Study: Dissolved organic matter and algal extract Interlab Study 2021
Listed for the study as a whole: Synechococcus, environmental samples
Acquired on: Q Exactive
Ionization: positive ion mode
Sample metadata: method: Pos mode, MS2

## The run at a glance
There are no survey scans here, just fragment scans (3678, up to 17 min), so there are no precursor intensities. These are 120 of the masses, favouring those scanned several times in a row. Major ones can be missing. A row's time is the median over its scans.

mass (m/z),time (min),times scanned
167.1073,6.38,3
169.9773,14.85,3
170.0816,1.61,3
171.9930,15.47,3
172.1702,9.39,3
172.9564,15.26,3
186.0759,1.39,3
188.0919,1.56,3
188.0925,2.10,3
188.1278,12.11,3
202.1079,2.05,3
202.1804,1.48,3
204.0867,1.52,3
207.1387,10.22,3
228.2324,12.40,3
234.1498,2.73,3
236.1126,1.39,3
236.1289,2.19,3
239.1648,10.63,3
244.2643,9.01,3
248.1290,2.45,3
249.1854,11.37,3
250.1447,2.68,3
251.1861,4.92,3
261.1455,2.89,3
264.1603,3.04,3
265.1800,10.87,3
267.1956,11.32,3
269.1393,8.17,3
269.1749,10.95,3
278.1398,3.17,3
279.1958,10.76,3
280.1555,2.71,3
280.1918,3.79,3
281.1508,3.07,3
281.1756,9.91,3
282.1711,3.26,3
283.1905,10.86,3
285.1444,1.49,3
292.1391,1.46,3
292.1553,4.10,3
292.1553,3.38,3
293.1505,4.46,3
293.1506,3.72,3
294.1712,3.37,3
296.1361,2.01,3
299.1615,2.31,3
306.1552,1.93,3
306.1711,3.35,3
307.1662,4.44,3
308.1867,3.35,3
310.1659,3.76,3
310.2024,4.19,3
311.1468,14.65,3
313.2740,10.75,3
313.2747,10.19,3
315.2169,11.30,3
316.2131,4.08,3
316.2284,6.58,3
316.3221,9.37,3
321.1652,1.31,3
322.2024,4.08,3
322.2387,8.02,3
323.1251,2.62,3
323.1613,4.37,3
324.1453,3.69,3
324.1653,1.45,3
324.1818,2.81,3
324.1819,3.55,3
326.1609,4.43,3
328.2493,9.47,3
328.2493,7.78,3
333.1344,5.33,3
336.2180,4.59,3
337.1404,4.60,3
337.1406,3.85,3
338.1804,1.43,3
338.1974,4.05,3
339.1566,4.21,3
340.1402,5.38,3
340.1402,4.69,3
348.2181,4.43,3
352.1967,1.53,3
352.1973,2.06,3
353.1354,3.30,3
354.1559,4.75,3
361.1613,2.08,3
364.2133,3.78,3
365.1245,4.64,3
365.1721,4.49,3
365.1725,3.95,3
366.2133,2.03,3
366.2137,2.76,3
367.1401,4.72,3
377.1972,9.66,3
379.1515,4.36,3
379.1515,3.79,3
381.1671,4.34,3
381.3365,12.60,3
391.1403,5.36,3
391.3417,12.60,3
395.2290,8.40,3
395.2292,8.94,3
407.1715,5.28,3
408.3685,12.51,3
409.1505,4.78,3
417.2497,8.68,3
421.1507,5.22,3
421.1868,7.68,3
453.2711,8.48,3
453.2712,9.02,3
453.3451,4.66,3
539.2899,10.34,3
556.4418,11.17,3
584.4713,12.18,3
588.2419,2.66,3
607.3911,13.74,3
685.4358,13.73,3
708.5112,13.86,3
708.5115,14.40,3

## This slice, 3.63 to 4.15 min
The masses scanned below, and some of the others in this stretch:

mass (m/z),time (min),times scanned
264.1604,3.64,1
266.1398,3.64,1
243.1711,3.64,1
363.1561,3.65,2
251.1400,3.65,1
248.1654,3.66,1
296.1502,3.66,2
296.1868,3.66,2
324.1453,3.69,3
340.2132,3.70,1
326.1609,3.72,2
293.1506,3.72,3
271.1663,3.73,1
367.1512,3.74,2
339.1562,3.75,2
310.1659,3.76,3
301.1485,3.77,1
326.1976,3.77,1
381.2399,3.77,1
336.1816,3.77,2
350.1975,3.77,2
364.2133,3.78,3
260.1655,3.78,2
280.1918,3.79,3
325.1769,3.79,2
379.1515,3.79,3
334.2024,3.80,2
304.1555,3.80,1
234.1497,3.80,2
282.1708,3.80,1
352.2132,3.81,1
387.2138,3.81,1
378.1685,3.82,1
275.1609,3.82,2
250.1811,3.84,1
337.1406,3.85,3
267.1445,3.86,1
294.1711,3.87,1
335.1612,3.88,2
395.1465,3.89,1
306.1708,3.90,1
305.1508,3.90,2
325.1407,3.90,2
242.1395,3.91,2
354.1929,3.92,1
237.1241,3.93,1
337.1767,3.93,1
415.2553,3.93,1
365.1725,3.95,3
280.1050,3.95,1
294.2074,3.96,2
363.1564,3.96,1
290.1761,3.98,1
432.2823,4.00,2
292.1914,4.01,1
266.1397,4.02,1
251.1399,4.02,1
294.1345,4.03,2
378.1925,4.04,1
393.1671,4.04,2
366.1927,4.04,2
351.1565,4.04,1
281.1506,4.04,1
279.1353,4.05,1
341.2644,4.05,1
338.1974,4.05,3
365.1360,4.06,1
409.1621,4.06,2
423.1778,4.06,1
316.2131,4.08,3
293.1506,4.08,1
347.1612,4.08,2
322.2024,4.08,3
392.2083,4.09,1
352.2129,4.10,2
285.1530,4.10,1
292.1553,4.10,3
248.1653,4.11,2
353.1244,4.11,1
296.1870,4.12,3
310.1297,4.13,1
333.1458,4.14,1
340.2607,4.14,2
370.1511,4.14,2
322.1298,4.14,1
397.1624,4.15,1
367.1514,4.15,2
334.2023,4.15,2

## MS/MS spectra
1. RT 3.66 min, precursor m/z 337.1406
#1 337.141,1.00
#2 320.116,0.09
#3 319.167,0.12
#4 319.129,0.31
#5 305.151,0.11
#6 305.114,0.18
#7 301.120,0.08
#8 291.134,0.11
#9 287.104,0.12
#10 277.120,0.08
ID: Ion formula probably C16H21N2O6+.
Annotated peaks:
277.120 C14H17N2O4+ loss of C2H4O2
287.104 C15H15N2O4+
291.134 C15H19N2O4+ loss of CH2O2
301.120 C16H17N2O4+ loss of 2 H2O
305.114 C15H17N2O5+ loss of CH4O
319.129 C16H19N2O5+ loss of H2O
320.116 C16H18NO6+ loss of NH3
337.141 C16H21N2O6+ (precursor)

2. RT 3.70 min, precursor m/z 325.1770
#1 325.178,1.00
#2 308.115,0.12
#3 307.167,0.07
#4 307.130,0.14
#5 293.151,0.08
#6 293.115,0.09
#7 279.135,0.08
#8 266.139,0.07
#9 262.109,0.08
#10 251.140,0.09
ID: Ion formula probably C16H25N2O5+. This ion alone may not settle the call.
Annotated peaks:
251.140 C13H19N2O3+ loss of C3H6O2
262.109 C14H16NO4+
266.139 C14H20NO4+ loss of C2H5NO
279.135 C14H19N2O4+ loss of C2H6O
293.151 C15H21N2O4+ loss of CH4O
307.167 C16H23N2O4+ loss of H2O
325.178 C16H25N2O5+ (precursor)

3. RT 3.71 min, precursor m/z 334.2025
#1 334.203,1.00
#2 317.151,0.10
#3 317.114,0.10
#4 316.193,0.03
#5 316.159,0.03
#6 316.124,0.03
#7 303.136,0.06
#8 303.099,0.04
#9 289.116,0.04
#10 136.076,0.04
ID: Ion formula probably C19H28NO4+. This scan alone may not settle the call.

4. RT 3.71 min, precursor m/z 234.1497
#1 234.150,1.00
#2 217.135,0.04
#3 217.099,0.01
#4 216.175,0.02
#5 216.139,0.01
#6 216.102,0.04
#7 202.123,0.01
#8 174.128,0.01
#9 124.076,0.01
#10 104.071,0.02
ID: Ion formula probably C14H20NO2+.
Annotated peaks:
104.071 C4H10NO2+
124.076 C7H10NO+
174.128 C12H16N+ loss of C2H4O2
202.123 C13H16NO+ loss of CH4O
216.139 C14H18NO+ loss of H2O
234.150 C14H20NO2+ (precursor)

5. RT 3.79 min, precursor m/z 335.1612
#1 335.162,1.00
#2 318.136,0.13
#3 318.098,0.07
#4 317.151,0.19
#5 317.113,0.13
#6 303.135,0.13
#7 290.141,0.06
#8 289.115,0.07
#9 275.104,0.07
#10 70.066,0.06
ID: Ion formula probably C17H23N2O5+.
Annotated peaks:
70.066 C4H8N+
275.104 C14H15N2O4+ loss of C3H8O
290.141 C16H20NO4+ loss of CH3NO
303.135 C16H19N2O4+ loss of CH4O
317.151 C17H21N2O4+ loss of H2O
318.136 C17H20NO5+ loss of NH3
335.162 C17H23N2O5+ (precursor)

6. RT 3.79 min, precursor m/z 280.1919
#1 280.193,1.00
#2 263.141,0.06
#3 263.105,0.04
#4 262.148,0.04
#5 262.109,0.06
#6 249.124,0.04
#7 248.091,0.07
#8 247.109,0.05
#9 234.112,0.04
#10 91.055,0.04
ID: Ion formula probably C16H26NO3+. This scan alone may not settle the call.

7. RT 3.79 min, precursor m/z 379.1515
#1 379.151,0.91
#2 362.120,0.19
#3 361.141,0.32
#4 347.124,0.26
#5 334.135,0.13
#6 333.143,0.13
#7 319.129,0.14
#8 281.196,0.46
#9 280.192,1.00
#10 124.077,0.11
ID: Ion formula probably C18H23N2O7+. This scan alone may not settle the call.

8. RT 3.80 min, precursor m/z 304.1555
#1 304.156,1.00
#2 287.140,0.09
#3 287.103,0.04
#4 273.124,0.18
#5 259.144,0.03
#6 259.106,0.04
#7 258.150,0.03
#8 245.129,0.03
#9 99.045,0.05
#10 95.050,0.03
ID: C17H22NO4+; most likely C17H21NO4 as [M+H]+. No structure assigned.

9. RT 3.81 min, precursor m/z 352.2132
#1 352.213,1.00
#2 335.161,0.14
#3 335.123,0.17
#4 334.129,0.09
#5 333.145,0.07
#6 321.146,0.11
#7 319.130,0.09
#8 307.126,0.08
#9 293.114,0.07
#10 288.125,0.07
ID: Ion formula probably C19H30NO5+. The call may need more than this one scan.

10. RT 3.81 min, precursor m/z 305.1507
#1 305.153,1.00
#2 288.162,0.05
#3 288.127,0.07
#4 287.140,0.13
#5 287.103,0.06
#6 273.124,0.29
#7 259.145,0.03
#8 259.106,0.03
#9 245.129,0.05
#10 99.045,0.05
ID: C16H21N2O4+; most likely C16H20N2O4 as [M+H]+. No structure assigned.
Annotated peaks:
99.045 C5H7O2+
245.129 C14H17N2O2+ loss of C2H4O2
259.145 C15H19N2O2+ loss of CH2O2
273.124 C15H17N2O3+ loss of CH4O
287.140 C16H19N2O3+ loss of H2O
305.153 C16H21N2O4+ (precursor)
Chance of each structure for C16H20N2O4 [M+H]+:
Tomaymycin, CC=C1CC2C(OC)Nc3cc(O)c(OC)cc3C(=O)N2C1 38%
CCC1=C(C=C2NC(=O)C(CCC(=O)O)=C2C)NC(=O)C1C 3%
none of these 59%

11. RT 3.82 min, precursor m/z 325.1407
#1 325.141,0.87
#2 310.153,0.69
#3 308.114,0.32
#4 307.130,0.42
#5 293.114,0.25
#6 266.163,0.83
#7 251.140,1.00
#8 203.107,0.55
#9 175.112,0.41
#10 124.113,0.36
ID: Ion formula probably C15H21N2O6+.
Annotated peaks:
124.113 C8H14N+
175.112 C12H15O+
203.107 C13H15O2+
251.140 C13H19N2O3+ loss of C2H2O3
293.114 C14H17N2O5+ loss of CH4O
307.130 C15H19N2O5+ loss of H2O
308.114 C15H18NO6+ loss of NH3
325.141 C15H21N2O6+ (precursor)

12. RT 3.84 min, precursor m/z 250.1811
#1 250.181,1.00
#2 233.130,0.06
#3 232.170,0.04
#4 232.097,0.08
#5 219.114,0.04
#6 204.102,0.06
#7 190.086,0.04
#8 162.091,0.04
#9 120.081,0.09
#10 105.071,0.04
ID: The ion is C15H24NO2+.
Annotated peaks:
105.071 C8H9+
120.081 C8H10N+
162.091 C10H12NO+ loss of C5H12O
232.170 C15H22NO+ loss of H2O
250.181 C15H24NO2+ (precursor)

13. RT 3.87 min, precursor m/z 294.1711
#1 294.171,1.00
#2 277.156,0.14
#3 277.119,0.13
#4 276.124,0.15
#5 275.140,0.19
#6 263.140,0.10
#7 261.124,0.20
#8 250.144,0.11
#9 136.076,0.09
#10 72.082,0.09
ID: Ion formula probably C16H24NO4+. This scan alone may not settle the call.

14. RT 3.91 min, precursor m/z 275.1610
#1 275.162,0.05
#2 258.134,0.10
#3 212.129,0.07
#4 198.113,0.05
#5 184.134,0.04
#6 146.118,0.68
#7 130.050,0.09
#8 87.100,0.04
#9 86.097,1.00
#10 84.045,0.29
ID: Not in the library, but it fragments like gamma-Glutamylleucine (CC(C)CC(NC(=O)CCC(N)C(=O)O)C(=O)O) offset by +14.0157 = +CH2. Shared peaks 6, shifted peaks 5. Ion C12H23N2O5+, neutral C12H22N2O5. Reads as one more CH2 (methylated form or homolog).
Annotated peaks:
84.045 C4H6NO+
86.097 C5H12N+
130.050 C5H8NO3+
146.118 C7H16NO2+
184.134 C10H18NO2+ loss of C2H5NO3
198.113 C10H16NO3+ loss of C2H7NO2
212.129 C11H18NO3+ loss of CH5NO2
258.134 C12H20NO5+ loss of NH3
275.162 C12H23N2O5+ (precursor)

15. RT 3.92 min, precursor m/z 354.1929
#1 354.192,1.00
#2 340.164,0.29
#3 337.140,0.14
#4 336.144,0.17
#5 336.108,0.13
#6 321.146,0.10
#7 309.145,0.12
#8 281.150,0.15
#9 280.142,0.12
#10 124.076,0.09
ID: Ion formula probably C18H28NO6+. This scan alone may not settle the call.

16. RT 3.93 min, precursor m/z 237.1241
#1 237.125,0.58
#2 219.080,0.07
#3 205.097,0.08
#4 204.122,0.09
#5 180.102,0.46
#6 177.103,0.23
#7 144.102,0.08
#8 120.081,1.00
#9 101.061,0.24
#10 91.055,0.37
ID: The ion is C12H17N2O3+. Likely class: Carboxylic acids and derivatives.
Annotated peaks:
91.055 C7H7+
101.061 C5H9O2+
120.081 C8H10N+
144.102 C7H14NO2+ loss of C5H3NO
177.103 C10H13N2O+ loss of C2H4O2
180.102 C10H14NO2+ loss of C2H3NO
205.097 C11H13N2O2+ loss of CH4O
237.125 C12H17N2O3+ (precursor)

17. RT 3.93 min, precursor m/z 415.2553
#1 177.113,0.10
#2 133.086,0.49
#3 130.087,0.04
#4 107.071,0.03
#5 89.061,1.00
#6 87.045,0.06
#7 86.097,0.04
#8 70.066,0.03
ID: Likely Nonaethylene glycol, OCCOCCOCCOCCOCCOCCOCCOCCOCCO (C18H38O10, [M+H]+).
Annotated peaks:
87.045 C4H7O2+
89.061 C4H9O2+ (piece *CCOCCO)
177.113 C8H17O4+ (piece *CCOCCOCCOCCO)
Chance of each structure for C18H38O10 [M+H]+:
Nonaethylene glycol, OCCOCCOCCOCCOCCOCCOCCOCCOCCO 89%
none of these 11%

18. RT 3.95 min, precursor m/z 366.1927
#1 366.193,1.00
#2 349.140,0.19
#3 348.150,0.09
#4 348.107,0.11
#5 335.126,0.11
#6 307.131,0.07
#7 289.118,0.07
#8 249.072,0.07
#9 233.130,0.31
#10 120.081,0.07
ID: Ion formula probably C19H28NO6+.

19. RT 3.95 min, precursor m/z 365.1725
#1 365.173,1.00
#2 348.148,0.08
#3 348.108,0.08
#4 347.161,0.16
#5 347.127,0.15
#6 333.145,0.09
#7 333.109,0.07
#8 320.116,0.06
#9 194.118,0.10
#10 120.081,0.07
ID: Ion formula probably C18H25N2O6+.
Annotated peaks:
120.081 C8H10N+
194.118 C11H16NO2+
320.116 C16H18NO6+ loss of C2H7N
333.145 C17H21N2O5+ loss of CH4O
347.161 C18H23N2O5+ loss of H2O
348.148 C18H22NO6+ loss of NH3
365.173 C18H25N2O6+ (precursor)

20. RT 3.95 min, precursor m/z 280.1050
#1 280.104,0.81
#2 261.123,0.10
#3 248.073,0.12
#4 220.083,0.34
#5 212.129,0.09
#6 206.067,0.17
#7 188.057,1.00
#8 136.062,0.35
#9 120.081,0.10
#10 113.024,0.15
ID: C11H14N5O4+; most likely C11H13N5O4 as [M+H]+. No structure assigned.
Annotated peaks:
113.024 C5H5O3+
120.081 C8H10N+
136.062 C5H6N5+
188.057 C8H6N5O+ loss of C3H8O3
206.067 C8H8N5O2+ loss of C3H6O2
220.083 C9H10N5O2+ loss of C2H4O2
280.104 C11H14N5O4+ (precursor)
Chance of each structure for C11H13N5O4 [M+H]+:
COC(=O)CC(Nc1ncnc2nc[nH]c12)C(=O)OC (in silico) 17%
none of these 83%

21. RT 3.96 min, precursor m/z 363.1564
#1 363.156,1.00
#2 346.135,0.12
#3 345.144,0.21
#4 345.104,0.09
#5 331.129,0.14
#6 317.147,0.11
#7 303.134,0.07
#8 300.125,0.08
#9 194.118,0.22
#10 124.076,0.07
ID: Ion formula probably C18H23N2O6+.
Annotated peaks:
124.076 C7H10NO+
194.118 C11H16NO2+
300.125 C17H18NO4+ loss of CH5NO2
303.134 C16H19N2O4+ loss of C2H4O2
331.129 C17H19N2O5+ loss of CH4O
345.144 C18H21N2O5+ loss of H2O
363.156 C18H23N2O6+ (precursor)

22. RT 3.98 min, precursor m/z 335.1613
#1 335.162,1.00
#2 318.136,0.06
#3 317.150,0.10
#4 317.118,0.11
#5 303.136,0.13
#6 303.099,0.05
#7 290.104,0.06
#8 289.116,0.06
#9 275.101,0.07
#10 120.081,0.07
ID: C17H23N2O5+; most likely C17H22N2O5 as [M+H]+. No structure assigned.
Annotated peaks:
120.081 C8H10N+
290.104 C15H16NO5+ loss of C2H7N
303.136 C16H19N2O4+ loss of CH4O
317.150 C17H21N2O4+ loss of H2O
318.136 C17H20NO5+ loss of NH3
335.162 C17H23N2O5+ (precursor)

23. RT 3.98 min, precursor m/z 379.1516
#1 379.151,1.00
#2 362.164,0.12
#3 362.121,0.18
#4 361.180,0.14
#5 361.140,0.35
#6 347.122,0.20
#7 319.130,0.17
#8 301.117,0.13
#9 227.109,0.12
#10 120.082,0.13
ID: Ion formula probably C18H23N2O7+. This scan alone may not settle the call.
Annotated peaks:
120.082 C8H10N+
227.109 C15H15O2+
301.117 C13H19NO7+•
319.130 C16H19N2O5+ loss of C2H4O2
361.140 C18H21N2O6+ loss of H2O
379.151 C18H23N2O7+ (precursor)

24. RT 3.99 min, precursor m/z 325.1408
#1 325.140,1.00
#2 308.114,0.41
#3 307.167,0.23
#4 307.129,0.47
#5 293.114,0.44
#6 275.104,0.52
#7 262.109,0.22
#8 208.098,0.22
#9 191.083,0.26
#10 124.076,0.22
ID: C15H21N2O6+; most likely C15H20N2O6 as [M+H]+. No structure assigned.
Annotated peaks:
124.076 C7H10NO+
191.083 C10H11N2O2+
208.098 C11H14NO3+
262.109 C14H16NO4+ loss of CH5NO2
275.104 C14H15N2O4+
293.114 C14H17N2O5+ loss of CH4O
307.129 C15H19N2O5+ loss of H2O
308.114 C15H18NO6+ loss of NH3
325.140 C15H21N2O6+ (precursor)

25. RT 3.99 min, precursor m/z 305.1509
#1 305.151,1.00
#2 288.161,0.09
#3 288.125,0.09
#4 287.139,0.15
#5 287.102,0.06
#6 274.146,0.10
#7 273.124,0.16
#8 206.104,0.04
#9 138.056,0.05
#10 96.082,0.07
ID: C16H21N2O4+; most likely C16H20N2O4 as [M+H]+. No structure assigned.
Annotated peaks:
96.082 C6H10N+
138.056 C7H8NO2+
273.124 C15H17N2O3+ loss of CH4O
287.139 C16H19N2O3+ loss of H2O
288.125 C16H18NO4+ loss of NH3
305.151 C16H21N2O4+ (precursor)
Chance of each structure:
Tomaymycin, CC=C1CC2C(OC)Nc3cc(O)c(OC)cc3C(=O)N2C1 as [M+H]+ 14%
Lycorine, OC1C=C2CCN3Cc4cc5c(cc4C(C1O)C23)OCO5 as [M+NH4]+ 5%
none of these 81%

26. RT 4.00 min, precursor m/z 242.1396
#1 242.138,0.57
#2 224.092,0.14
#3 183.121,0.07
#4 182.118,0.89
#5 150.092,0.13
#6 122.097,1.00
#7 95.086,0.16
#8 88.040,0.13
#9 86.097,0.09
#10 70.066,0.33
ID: Tentatively C=C(C)C1CNC(C(=O)OC)C1CC(=O)OC (C12H19NO4, [M+H]+).
Annotated peaks:
70.066 C4H8N+
86.097 C5H12N+
88.040 C3H6NO2+
95.086 C7H11+
122.097 C8H12N+
150.092 C9H12NO+ loss of C3H8O3
182.118 C10H16NO2+ loss of C2H4O2
242.138 C12H20NO4+ (precursor)
Chance of each structure for C12H19NO4 [M+H]+:
C=C(C)C1CNC(C(=O)OC)C1CC(=O)OC 59%
none of these 41%

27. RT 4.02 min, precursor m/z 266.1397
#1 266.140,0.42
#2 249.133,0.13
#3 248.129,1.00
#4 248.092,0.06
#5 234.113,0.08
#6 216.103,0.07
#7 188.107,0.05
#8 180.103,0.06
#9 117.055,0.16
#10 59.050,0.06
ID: The ion is C14H20NO4+.
Annotated peaks:
59.050 C3H7O+
117.055 C5H9O3+
180.103 C10H14NO2+ loss of C4H6O2
188.107 C12H14NO+ loss of C2H6O3
216.103 C13H14NO2+
234.113 C13H16NO3+ loss of CH4O
248.129 C14H18NO3+ loss of H2O
266.140 C14H20NO4+ (precursor)

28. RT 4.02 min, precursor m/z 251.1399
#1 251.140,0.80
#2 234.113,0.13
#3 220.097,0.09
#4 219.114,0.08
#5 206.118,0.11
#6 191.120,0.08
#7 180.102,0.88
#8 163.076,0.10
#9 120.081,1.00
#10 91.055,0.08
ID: The ion is C13H19N2O3+. Likely class: Carboxylic acids and derivatives.
Annotated peaks:
91.055 C7H7+
120.081 C8H10N+
163.076 C10H11O2+ loss of C3H8N2O
180.102 C10H14NO2+ loss of C3H5NO
191.120 C11H15N2O+ loss of C2H4O2
206.118 C12H16NO2+ loss of CH3NO
219.114 C12H15N2O2+ loss of CH4O
220.097 C12H14NO3+ loss of CH5N
234.113 C13H16NO3+ loss of NH3
251.140 C13H19N2O3+ (precursor)

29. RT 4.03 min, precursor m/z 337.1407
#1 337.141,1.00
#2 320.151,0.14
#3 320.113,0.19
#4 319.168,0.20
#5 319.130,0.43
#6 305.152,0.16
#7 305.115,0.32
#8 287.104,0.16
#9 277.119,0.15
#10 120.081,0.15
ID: The ion is C16H21N2O6+.
Annotated peaks:
120.081 C8H10N+
277.119 C14H17N2O4+ loss of C2H4O2
287.104 C15H15N2O4+
305.115 C15H17N2O5+ loss of CH4O
319.130 C16H19N2O5+ loss of H2O
320.113 C16H18NO6+ loss of NH3
337.141 C16H21N2O6+ (precursor)

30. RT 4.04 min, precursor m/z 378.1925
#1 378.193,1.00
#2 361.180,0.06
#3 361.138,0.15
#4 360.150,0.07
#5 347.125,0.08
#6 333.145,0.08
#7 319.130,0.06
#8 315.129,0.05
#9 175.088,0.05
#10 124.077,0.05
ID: Ion formula probably C20H28NO6+. This scan alone may not settle the call.
Annotated peaks:
124.077 C7H10NO+
378.193 C20H28NO6+ (precursor)

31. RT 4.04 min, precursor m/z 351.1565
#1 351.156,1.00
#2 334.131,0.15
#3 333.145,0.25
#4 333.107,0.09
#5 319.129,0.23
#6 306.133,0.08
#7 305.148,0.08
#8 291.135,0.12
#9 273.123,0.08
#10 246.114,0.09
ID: The ion is C17H23N2O6+.
Annotated peaks:
246.114 C14H16NO3+
273.123 C15H17N2O3+ loss of C2H6O3
291.135 C15H19N2O4+ loss of C2H4O2
319.129 C16H19N2O5+ loss of CH4O
333.145 C17H21N2O5+ loss of H2O
334.131 C17H20NO6+ loss of NH3
351.156 C17H23N2O6+ (precursor)

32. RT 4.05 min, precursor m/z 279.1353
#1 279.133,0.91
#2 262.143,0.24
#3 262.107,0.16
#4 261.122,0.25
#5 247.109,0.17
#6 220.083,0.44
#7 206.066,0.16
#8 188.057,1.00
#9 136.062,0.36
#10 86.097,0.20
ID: Ion formula probably C14H19N2O4+. This scan alone may not settle the call.

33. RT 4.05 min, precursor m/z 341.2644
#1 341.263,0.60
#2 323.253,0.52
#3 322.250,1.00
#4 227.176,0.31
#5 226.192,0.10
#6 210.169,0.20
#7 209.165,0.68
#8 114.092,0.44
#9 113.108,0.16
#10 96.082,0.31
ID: Tentatively O=C1CCCCCNC(=O)CCCCCNC(=O)CCCCCN1 (C18H33N3O3, [M+H]+). The selected precursor is its M+1 isotope peak.

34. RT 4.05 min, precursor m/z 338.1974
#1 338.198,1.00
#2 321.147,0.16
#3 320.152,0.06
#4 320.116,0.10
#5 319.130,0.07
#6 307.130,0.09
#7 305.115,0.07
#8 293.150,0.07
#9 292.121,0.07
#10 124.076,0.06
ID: Ion formula probably C18H28NO5+. This scan alone may not settle the call.

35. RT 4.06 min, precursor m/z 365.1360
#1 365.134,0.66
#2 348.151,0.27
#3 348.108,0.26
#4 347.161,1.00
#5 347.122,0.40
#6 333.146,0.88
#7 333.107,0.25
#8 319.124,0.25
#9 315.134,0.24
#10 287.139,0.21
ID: Losses from the precursor: NH3 to 348.108.

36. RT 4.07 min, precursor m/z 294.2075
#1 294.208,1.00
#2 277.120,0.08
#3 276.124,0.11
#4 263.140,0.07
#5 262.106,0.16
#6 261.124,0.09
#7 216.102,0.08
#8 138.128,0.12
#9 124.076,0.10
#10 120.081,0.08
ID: C17H28NO3+; most likely C17H27NO3 as [M+H]+. No structure assigned.

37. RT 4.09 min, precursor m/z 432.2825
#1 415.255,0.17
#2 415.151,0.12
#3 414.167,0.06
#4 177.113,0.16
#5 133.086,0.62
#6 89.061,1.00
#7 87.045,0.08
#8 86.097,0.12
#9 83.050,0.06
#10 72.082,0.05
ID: Appears at about the same time as scan 17, and together they fit one molecule, C18H38O10, as [M+H]+ there and [M+NH4]+ here. Likely Nonaethylene glycol, OCCOCCOCCOCCOCCOCCOCCOCCOCCO (C18H38O10, [M+NH4]+).
Annotated peaks:
83.050 C5H7O+
87.045 C4H7O2+
89.061 C4H9O2+ (piece *CCOCCO)
177.113 C8H17O4+ (piece *CCOCCOCCOCCO)
415.255 C18H39O10+ loss of NH3
Chance of each structure for C18H38O10 [M+NH4]+:
Nonaethylene glycol, OCCOCCOCCOCCOCCOCCOCCOCCOCCO 82%
none of these 18%

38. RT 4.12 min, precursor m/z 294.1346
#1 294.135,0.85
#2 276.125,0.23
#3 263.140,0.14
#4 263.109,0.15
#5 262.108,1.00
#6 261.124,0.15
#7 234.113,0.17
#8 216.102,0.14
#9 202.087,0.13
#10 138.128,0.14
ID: The ion is C15H20NO5+.
Annotated peaks:
138.128 C9H16N+
202.087 C12H12NO2+ loss of C3H8O3
216.102 C13H14NO2+ loss of C2H6O3
234.113 C13H16NO3+ loss of C2H4O2
262.108 C14H16NO4+ loss of CH4O
276.125 C15H18NO4+ loss of H2O
294.135 C15H20NO5+ (precursor)

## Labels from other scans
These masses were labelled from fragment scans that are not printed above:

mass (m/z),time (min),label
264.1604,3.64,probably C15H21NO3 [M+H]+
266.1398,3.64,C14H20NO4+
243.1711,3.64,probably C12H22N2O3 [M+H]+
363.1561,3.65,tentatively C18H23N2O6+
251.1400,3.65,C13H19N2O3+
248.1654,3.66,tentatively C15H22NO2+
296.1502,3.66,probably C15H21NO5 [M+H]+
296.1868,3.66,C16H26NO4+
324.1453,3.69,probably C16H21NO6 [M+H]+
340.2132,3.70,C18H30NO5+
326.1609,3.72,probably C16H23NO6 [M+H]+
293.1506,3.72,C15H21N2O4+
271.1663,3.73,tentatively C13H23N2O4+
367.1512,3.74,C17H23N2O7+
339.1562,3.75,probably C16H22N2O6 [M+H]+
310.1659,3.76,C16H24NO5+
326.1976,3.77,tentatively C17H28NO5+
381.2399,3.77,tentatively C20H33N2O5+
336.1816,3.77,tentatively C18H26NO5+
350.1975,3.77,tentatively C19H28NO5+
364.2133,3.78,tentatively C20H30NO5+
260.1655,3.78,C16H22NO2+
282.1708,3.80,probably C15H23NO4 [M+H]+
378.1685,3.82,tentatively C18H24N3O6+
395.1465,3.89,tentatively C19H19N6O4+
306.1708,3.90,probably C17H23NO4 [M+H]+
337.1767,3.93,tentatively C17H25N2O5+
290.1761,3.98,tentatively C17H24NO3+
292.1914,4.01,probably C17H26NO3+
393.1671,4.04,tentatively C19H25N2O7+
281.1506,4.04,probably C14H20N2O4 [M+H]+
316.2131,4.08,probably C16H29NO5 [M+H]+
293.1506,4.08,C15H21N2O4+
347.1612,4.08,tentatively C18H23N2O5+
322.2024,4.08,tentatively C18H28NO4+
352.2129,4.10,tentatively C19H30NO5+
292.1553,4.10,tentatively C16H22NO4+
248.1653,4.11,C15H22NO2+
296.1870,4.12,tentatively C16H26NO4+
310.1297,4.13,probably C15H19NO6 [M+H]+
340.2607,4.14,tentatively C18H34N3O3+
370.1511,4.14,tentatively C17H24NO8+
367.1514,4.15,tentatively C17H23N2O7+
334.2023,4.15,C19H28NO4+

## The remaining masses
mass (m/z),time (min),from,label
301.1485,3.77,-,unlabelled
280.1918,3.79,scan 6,tentatively C16H26NO3+
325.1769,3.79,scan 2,tentatively C16H25N2O5+
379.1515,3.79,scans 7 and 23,tentatively C18H23N2O7+
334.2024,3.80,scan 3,tentatively C19H28NO4+
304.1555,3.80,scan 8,probably C17H21NO4 [M+H]+
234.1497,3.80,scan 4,tentatively C14H20NO2+
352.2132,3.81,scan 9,tentatively C19H30NO5+
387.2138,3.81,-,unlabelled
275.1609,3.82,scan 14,C12H23N2O5+
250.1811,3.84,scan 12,C15H24NO2+
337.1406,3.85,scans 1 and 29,tentatively C16H21N2O6+
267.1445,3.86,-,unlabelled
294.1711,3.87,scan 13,tentatively C16H24NO4+
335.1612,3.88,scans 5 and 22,probably C17H22N2O5 [M+H]+
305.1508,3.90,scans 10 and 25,probably C16H20N2O4 [M+H]+
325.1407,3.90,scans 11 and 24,probably C15H20N2O6 [M+H]+
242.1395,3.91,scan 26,"tentatively C=C(C)C1CNC(C(=O)OC)C1CC(=O)OC, C12H19NO4 [M+H]+"
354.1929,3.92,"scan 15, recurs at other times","tentatively C18H28NO6+ (perhaps background, or a peak's tail)"
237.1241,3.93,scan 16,C12H17N2O3+
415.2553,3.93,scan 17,"likely Nonaethylene glycol, C18H38O10 [M+H]+, usually a lab contaminant"
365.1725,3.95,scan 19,tentatively C18H25N2O6+
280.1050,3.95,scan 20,probably C11H13N5O4 [M+H]+
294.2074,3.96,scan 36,probably C17H27NO3 [M+H]+
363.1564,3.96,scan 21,tentatively C18H23N2O6+
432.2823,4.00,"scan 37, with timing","probably [M+NH4]+ of the molecule that gives 415.2553 (likely Nonaethylene glycol), usually a lab contaminant"
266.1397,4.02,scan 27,C14H20NO4+
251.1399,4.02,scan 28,C13H19N2O3+
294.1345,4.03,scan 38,C15H20NO5+
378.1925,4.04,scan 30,tentatively C20H28NO6+
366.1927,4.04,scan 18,tentatively C19H28NO6+
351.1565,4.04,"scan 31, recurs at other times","C17H23N2O6+ (perhaps background, or a peak's tail)"
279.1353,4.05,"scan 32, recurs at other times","tentatively C14H19N2O4+ (perhaps background, or a peak's tail)"
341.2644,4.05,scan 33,perhaps an isotope peak of C18H34N3O3+
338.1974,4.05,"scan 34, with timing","tentatively C18H28NO5+, though it may just be [M+Na]+ of the molecule that gives 316.2131 (C16H29NO5)"
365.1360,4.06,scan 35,unlabelled
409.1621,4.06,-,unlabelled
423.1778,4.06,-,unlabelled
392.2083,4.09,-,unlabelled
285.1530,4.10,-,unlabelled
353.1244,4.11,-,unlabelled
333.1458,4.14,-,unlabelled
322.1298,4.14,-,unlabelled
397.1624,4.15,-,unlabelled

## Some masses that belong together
- At 3.93 min, 2 masses probably come from one molecule, likely Nonaethylene glycol (C18H38O10), usually a lab contaminant: 415.2553 [M+H]+ and 432.2823 [M+NH4]+.